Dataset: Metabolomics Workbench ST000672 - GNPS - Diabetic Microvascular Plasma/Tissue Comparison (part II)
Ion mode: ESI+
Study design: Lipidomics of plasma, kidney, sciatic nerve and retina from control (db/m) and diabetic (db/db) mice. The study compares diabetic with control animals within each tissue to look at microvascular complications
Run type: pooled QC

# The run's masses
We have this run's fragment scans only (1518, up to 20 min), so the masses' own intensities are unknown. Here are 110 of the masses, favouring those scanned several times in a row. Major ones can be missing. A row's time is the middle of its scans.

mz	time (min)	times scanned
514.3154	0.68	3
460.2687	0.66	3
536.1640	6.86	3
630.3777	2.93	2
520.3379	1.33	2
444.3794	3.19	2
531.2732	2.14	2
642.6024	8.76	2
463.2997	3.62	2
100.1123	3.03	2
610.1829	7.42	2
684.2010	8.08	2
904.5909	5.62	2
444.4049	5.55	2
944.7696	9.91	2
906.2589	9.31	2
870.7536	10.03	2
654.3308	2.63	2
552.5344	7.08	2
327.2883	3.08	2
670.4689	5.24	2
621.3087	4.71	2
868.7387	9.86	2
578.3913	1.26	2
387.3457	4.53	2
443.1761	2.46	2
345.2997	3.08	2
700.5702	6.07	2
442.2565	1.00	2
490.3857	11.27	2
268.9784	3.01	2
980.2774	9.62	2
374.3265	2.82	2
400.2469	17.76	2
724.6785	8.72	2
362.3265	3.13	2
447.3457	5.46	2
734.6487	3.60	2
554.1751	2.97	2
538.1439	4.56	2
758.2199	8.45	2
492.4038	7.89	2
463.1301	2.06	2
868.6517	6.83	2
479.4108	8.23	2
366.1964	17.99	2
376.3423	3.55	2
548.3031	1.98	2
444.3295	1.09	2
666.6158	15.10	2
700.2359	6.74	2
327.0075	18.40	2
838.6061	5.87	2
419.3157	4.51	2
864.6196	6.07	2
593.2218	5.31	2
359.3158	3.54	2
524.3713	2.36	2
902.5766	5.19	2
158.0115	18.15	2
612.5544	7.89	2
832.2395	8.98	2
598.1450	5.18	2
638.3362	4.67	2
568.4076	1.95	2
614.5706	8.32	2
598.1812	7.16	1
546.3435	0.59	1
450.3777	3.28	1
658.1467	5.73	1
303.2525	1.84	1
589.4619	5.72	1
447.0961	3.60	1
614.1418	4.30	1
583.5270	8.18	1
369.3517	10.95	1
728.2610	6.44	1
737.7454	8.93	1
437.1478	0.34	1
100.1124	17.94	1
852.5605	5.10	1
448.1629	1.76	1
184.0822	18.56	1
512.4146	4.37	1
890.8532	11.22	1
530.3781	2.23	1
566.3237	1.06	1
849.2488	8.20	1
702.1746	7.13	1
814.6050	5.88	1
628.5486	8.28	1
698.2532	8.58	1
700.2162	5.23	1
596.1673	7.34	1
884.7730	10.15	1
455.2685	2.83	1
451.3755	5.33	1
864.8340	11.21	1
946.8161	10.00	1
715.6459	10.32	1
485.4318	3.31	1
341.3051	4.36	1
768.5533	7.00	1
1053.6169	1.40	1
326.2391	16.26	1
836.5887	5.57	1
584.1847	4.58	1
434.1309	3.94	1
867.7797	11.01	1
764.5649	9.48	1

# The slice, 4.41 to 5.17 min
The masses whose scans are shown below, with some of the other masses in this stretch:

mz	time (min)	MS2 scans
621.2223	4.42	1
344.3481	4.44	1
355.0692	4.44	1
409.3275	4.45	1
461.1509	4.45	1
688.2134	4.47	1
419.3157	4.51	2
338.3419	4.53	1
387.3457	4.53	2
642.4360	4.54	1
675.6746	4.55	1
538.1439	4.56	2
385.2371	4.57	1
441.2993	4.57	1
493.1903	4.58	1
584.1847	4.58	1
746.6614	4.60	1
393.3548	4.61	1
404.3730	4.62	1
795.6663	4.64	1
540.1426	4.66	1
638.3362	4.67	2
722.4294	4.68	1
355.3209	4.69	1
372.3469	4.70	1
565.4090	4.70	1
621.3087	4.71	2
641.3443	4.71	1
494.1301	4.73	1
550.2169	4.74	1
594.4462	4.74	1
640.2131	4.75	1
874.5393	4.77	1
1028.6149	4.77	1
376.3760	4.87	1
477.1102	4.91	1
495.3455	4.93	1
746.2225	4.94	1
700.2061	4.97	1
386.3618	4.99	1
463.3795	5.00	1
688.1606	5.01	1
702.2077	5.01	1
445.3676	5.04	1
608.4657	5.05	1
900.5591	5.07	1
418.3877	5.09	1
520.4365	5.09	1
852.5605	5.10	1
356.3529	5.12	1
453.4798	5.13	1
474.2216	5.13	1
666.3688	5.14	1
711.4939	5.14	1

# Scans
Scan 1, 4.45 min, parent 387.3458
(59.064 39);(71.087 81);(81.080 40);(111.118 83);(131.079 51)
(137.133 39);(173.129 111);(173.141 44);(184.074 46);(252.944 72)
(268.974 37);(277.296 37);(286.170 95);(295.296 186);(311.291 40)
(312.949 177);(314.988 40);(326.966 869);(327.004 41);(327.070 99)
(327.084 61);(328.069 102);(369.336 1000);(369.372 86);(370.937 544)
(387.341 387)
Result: Likely formula C23H46O4 ([M+H]+, ion C23H47O4+).

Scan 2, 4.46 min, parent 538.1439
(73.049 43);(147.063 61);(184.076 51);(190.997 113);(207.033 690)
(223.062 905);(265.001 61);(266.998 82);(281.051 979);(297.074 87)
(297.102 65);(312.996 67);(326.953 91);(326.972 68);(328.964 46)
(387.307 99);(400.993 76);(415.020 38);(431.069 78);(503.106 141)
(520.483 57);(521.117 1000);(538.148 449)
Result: Reads as siloxane background ion. Confidence 0.95.

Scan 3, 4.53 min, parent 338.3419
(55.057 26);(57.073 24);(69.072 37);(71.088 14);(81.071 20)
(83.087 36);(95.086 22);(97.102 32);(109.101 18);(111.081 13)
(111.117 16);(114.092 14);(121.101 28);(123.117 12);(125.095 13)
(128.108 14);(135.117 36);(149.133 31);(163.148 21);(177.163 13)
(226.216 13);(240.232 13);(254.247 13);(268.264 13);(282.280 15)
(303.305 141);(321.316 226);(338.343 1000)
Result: Ion formula C22H44NO+; adduct and structure open. Confidence 1.00. Likely class: Fatty Acyls.
Peak assignments:
  m/z 81.071 C6H9+
  m/z 95.086 C7H11+
  m/z 97.102 C7H13+
  m/z 109.101 C8H13+
  m/z 111.081 C7H11O+
  m/z 111.117 C8H15+
  m/z 114.092 C6H12NO+
  m/z 121.101 C9H13+
  m/z 123.117 C9H15+
  m/z 125.095 C8H13O+
  m/z 128.108 C7H14NO+
  m/z 135.117 C10H15+
  m/z 149.133 C11H17+
  m/z 163.148 C12H19+
  m/z 177.163 C13H21+
  m/z 226.216 C14H28NO+
  m/z 240.232 C15H30NO+ (C7H14 lost)
  m/z 254.247 C16H32NO+ (C6H12 lost)
  m/z 268.264 C17H34NO+ (C5H10 lost)
  m/z 282.280 C18H36NO+ (C4H8 lost)
  m/z 303.305 C22H39+ (H2O + NH3 lost)
  m/z 321.316 C22H41O+ (NH3 lost)
  m/z 338.343 precursor

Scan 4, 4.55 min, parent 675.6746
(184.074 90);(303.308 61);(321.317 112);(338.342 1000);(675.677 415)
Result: Ion formula C44H87N2O2+; adduct and structure open. Confidence 0.98. Likely class: Fatty Acyls.
Peak assignments:
  m/z 321.317 C22H41O+
  m/z 338.342 C22H44NO+
  m/z 675.677 precursor

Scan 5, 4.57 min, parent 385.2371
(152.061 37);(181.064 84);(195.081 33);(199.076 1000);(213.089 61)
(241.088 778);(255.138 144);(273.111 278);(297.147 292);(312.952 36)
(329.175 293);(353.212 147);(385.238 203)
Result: Likely formula C24H32O4 ([M+H]+, ion C24H33O4+). Confidence 0.98. Likely class: Benzene and substituted derivatives.
Peak assignments:
  m/z 181.064 C13H9O+
  m/z 199.076 C13H11O2+
  m/z 241.088 C15H13O3+
  m/z 255.138 C17H19O2+
  m/z 297.147 C19H21O3+ (C5H12O lost)
  m/z 329.175 C20H25O4+ (C4H8 lost)
  m/z 353.212 C23H29O3+ (CH4O lost)
  m/z 385.238 precursor

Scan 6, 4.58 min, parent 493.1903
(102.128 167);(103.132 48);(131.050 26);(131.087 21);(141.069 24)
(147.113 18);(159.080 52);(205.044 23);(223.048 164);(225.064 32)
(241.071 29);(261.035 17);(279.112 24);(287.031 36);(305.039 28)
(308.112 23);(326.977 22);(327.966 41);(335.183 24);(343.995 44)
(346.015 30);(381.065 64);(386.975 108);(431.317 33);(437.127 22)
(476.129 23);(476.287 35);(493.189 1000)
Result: Precursor loses C4H8 to 437.127. Low-mass fragments fit 102.128 C6H16N+.

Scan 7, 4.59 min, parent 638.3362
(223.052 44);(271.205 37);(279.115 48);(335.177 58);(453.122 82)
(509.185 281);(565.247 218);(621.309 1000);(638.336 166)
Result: Tentative composition C33H54NO7P2+. Confidence 0.59.
Possible structures for C33H50O7P2 [M+NH4]+ (probability):
  CC(C)(C)c1ccc(OP2OCC3(CO2)COP(=O)(Oc2ccc(C(C)(C)C)cc2C(C)(C)C)OC3)c(C(C)(C)C)c1: 0.39
  something else: 0.61
Peak assignments:
  m/z 223.052 C11H12O3P+
  m/z 279.115 C15H20O3P+
  m/z 453.122 C21H27O7P2+
  m/z 509.185 C25H35O7P2+
  m/z 565.247 C29H43O7P2+ (C4H11N lost)
  m/z 621.309 C33H51O7P2+ (NH3 lost)
  m/z 638.336 precursor

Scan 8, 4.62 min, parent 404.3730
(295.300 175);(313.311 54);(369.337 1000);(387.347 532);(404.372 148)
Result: Tentatively the lipid MG 20:0 (C23H46O4, [M+NH4]+). Confidence 0.52.
Peak assignments:
  m/z 295.300 C20H39O+
  m/z 313.311 C20H41O2+ (C3H9NO2 lost)
  m/z 369.337 C23H45O3+ (H2O + NH3 lost)
  m/z 387.347 C23H47O4+ (NH3 lost)
  m/z 404.372 precursor

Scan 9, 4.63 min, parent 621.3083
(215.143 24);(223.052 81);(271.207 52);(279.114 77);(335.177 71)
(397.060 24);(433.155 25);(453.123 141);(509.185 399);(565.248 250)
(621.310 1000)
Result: Likely formula C33H50O7P2 ([M+H]+, ion C33H51O7P2+). Confidence 0.94. Likely class: Benzene and substituted derivatives.
Peak assignments:
  m/z 215.143 C15H19O+
  m/z 223.052 C11H12O3P+
  m/z 271.207 C19H27O+
  m/z 397.060 C17H19O7P2+
  m/z 433.155 C19H31O7P2+
  m/z 453.123 C21H27O7P2+
  m/z 509.185 C25H35O7P2+
  m/z 565.248 C29H43O7P2+ (C4H8 lost)
  m/z 621.310 precursor

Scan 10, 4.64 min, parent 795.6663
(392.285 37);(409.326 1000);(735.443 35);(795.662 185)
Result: Elutes with scan 8, and together they fit one molecule, C23H46O4, as [M+NH4]+ there and [2M+Na]+ here. So this ion is probably C46H92NaO8+.

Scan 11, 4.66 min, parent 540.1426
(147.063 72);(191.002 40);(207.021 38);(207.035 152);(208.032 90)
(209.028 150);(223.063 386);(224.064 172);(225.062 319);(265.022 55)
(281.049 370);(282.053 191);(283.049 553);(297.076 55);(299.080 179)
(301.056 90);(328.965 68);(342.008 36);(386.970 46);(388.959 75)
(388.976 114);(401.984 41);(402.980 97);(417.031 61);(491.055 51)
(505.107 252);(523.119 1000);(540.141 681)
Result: Precursor loses NH3 to 523.119, H2O + NH3 to 505.107. Candidate ion formulas, none certain: C26H26N3O8S+ 0.24; C20H27N3NaO13+ 0.17.

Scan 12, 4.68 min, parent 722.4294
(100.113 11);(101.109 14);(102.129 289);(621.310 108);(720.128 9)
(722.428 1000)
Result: Low-mass fragments fit 102.129 C6H16N+. Candidate ion formulas, none certain: C35H64NO14+ 0.09.

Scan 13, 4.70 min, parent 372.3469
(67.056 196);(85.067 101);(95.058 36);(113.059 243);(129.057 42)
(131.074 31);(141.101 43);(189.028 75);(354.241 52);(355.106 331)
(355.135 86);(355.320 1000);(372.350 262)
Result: Tentative composition C22H46NO3+. Confidence 0.89.
Possible structures for C22H42O3 [M+NH4]+ (probability):
  4-heptadecyl-3,6,8-trioxabicyclo[3.2.1]octane, CCCCCCCCCCCCCCCCCC1OCC2COC1O2: 0.13
  18-oxodocosanoic acid, CCCCC(=O)CCCCCCCCCCCCCCCCC(=O)O: 0.09
  10-oxo-docosanoic acid, CCCCCCCCCCCCC(=O)CCCCCCCCC(=O)O: 0.06
  4-oxo-docosanoic acid, CCCCCCCCCCCCCCCCCCC(=O)CCC(=O)O: 0.05
  something else: 0.67
Peak assignments:
  m/z 113.059 C6H9O2+
  m/z 355.320 C22H43O3+ (NH3 lost)
  m/z 372.350 precursor

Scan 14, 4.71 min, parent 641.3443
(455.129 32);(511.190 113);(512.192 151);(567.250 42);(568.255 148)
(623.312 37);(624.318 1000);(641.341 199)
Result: Precursor loses NH3 to 624.318. Candidate ion formulas, none certain: C35H49N2O9+ 0.26.

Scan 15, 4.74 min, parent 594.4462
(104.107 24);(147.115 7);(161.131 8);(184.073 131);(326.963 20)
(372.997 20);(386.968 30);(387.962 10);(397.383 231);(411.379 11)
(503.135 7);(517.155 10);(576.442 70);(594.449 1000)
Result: Lipid: LPC 23:0 (C31H64NO7P, [M+H]+).
Peak assignments:
  m/z 104.107 C5H14NO+
  m/z 184.073 C5H15NO4P+
  m/z 397.383 C29H49+
  m/z 576.442 C31H63NO6P+ (H2O lost)
  m/z 594.449 precursor

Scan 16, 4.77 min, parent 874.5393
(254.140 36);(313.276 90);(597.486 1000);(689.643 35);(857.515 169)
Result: Fragments are those of a phosphatidylinositol. Mass fits PI 36:5, C45H77O13P, as [M+NH4]+.
Peak assignments:
  m/z 313.276 C19H37O3+
  m/z 857.515 C45H78O13P+ (NH3 lost)

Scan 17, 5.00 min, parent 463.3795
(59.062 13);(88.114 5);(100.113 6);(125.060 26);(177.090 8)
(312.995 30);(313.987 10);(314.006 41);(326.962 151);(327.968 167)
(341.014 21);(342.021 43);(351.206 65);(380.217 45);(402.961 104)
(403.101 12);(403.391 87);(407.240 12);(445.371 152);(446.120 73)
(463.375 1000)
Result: Precursor loses H2O to 445.371. Low-mass fragments fit 59.062 C2H7N2+.

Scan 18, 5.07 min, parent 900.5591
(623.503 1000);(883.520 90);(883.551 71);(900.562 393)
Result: PI 38:6, C47H79O13P, [M+NH4]+; phosphatidylinositol by its class-specific fragments.

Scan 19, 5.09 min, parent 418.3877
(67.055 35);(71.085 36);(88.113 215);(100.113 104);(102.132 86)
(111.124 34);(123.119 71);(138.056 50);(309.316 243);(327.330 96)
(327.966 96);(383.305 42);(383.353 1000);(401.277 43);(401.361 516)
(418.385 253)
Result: Ion formula C24H52NO4+; adduct and structure open. Confidence 1.00. Likely class: Glycerolipids.
Peak assignments:
  m/z 309.316 C21H41O+
  m/z 383.353 C24H47O3+ (H2O + NH3 lost)
  m/z 401.361 C24H49O4+ (NH3 lost)
  m/z 418.385 precursor

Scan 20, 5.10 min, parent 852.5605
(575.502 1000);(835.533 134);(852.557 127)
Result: Likely formula C43H79O13P ([M+NH4]+, ion C43H83NO13P+). Confidence 0.97. Likely class: Glycerophospholipids.
Peak assignments:
  m/z 575.502 C37H67O4+
  m/z 835.533 C43H80O13P+ (NH3 lost)
  m/z 852.557 precursor

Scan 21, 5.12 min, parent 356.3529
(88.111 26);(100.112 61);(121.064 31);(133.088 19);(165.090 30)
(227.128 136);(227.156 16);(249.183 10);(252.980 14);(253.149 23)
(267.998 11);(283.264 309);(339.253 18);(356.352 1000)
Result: Ion formula C22H46NO2+; adduct and structure open. Confidence 0.99. Likely class: Fatty Acyls.
Possible structures for C22H45NO2 [M+H]+ (probability):
  2-(diethylamino)ethyl hexadecanoate, CCCCCCCCCCCCCCCC(=O)OCCN(CC)CC: 0.48
  6-aminohexyl hexadecanoate, CCCCCCCCCCCCCCCC(=O)OCCCCCCN: 0.06
  CCCCCCCCCCCCCCCC(=O)OCCNCC(C)C (in silico): 0.03
  something else: 0.43
Peak assignments:
  m/z 88.111 C5H14N+
  m/z 100.112 C6H14N+
  m/z 283.264 C18H35O2+ (C4H11N lost)
  m/z 356.352 precursor

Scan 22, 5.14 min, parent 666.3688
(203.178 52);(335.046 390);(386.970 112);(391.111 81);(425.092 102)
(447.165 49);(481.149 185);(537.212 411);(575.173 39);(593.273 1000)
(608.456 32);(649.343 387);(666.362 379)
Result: Formula only (level 4): C35H53N3O8, [M+Na]+.
Peak assignments:
  m/z 391.111 C16H20N2NaO8+
  m/z 649.343 C35H50N2NaO8+ (NH3 lost)

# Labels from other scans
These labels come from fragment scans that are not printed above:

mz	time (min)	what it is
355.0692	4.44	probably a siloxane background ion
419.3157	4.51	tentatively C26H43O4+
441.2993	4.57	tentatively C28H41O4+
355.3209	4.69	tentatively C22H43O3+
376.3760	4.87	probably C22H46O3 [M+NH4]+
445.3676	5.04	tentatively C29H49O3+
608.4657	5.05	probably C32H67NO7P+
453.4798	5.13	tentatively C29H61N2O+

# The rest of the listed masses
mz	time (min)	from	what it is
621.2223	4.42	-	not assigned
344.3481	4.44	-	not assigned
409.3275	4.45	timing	probably [M+Na]+ of the molecule that gives 387.3457 (C23H46O4)
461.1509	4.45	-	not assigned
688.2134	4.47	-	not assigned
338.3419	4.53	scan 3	C22H44NO+
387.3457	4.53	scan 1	probably C23H46O4 [M+H]+
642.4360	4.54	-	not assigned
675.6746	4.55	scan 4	C44H87N2O2+
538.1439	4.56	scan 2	probably a siloxane background ion
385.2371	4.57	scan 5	probably C24H32O4 [M+H]+
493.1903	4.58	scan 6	not assigned
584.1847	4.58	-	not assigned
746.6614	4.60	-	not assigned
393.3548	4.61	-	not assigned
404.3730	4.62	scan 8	tentatively MG 20:0, C23H46O4 [M+NH4]+
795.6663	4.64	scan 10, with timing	probably [2M+Na]+ of the molecule that gives 404.3730 (tentatively MG 20:0)
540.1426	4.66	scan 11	not assigned
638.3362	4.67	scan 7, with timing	probably [M+NH4]+ of the molecule that gives 621.3087 (C33H50O7P2)
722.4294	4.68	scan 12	not assigned
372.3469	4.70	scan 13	tentatively C22H46NO3+
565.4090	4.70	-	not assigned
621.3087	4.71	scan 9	probably C33H50O7P2 [M+H]+
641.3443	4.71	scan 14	not assigned
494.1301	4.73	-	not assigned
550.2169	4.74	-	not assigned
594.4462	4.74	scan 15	LPC 23:0, C31H64NO7P [M+H]+
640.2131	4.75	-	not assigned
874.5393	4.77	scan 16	PI 36:5, C45H77O13P [M+NH4]+
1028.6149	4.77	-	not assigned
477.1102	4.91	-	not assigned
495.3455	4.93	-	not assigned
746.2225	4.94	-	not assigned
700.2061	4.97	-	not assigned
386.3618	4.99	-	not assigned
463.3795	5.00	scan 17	not assigned
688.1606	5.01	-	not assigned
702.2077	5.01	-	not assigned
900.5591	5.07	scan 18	PI 38:6, C47H79O13P [M+NH4]+
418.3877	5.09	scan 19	C24H52NO4+
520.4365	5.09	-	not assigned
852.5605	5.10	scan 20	probably C43H79O13P [M+NH4]+
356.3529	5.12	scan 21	C22H46NO2+
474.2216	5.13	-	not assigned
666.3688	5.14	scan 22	probably C35H53N3O8 [M+Na]+
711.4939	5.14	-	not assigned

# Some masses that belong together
- At 4.53 min, 2 masses probably come from one molecule, C23H46O4: 387.3457 [M+H]+ and 409.3275 [M+Na]+.
- At 4.62 min, 2 masses probably come from one molecule, tentatively MG 20:0 (C23H46O4): 404.3730 [M+NH4]+ and 795.6663 [2M+Na]+.
- At 4.71 min, 2 masses probably come from one molecule, C33H50O7P2: 621.3087 [M+H]+ and 638.3362 [M+NH4]+.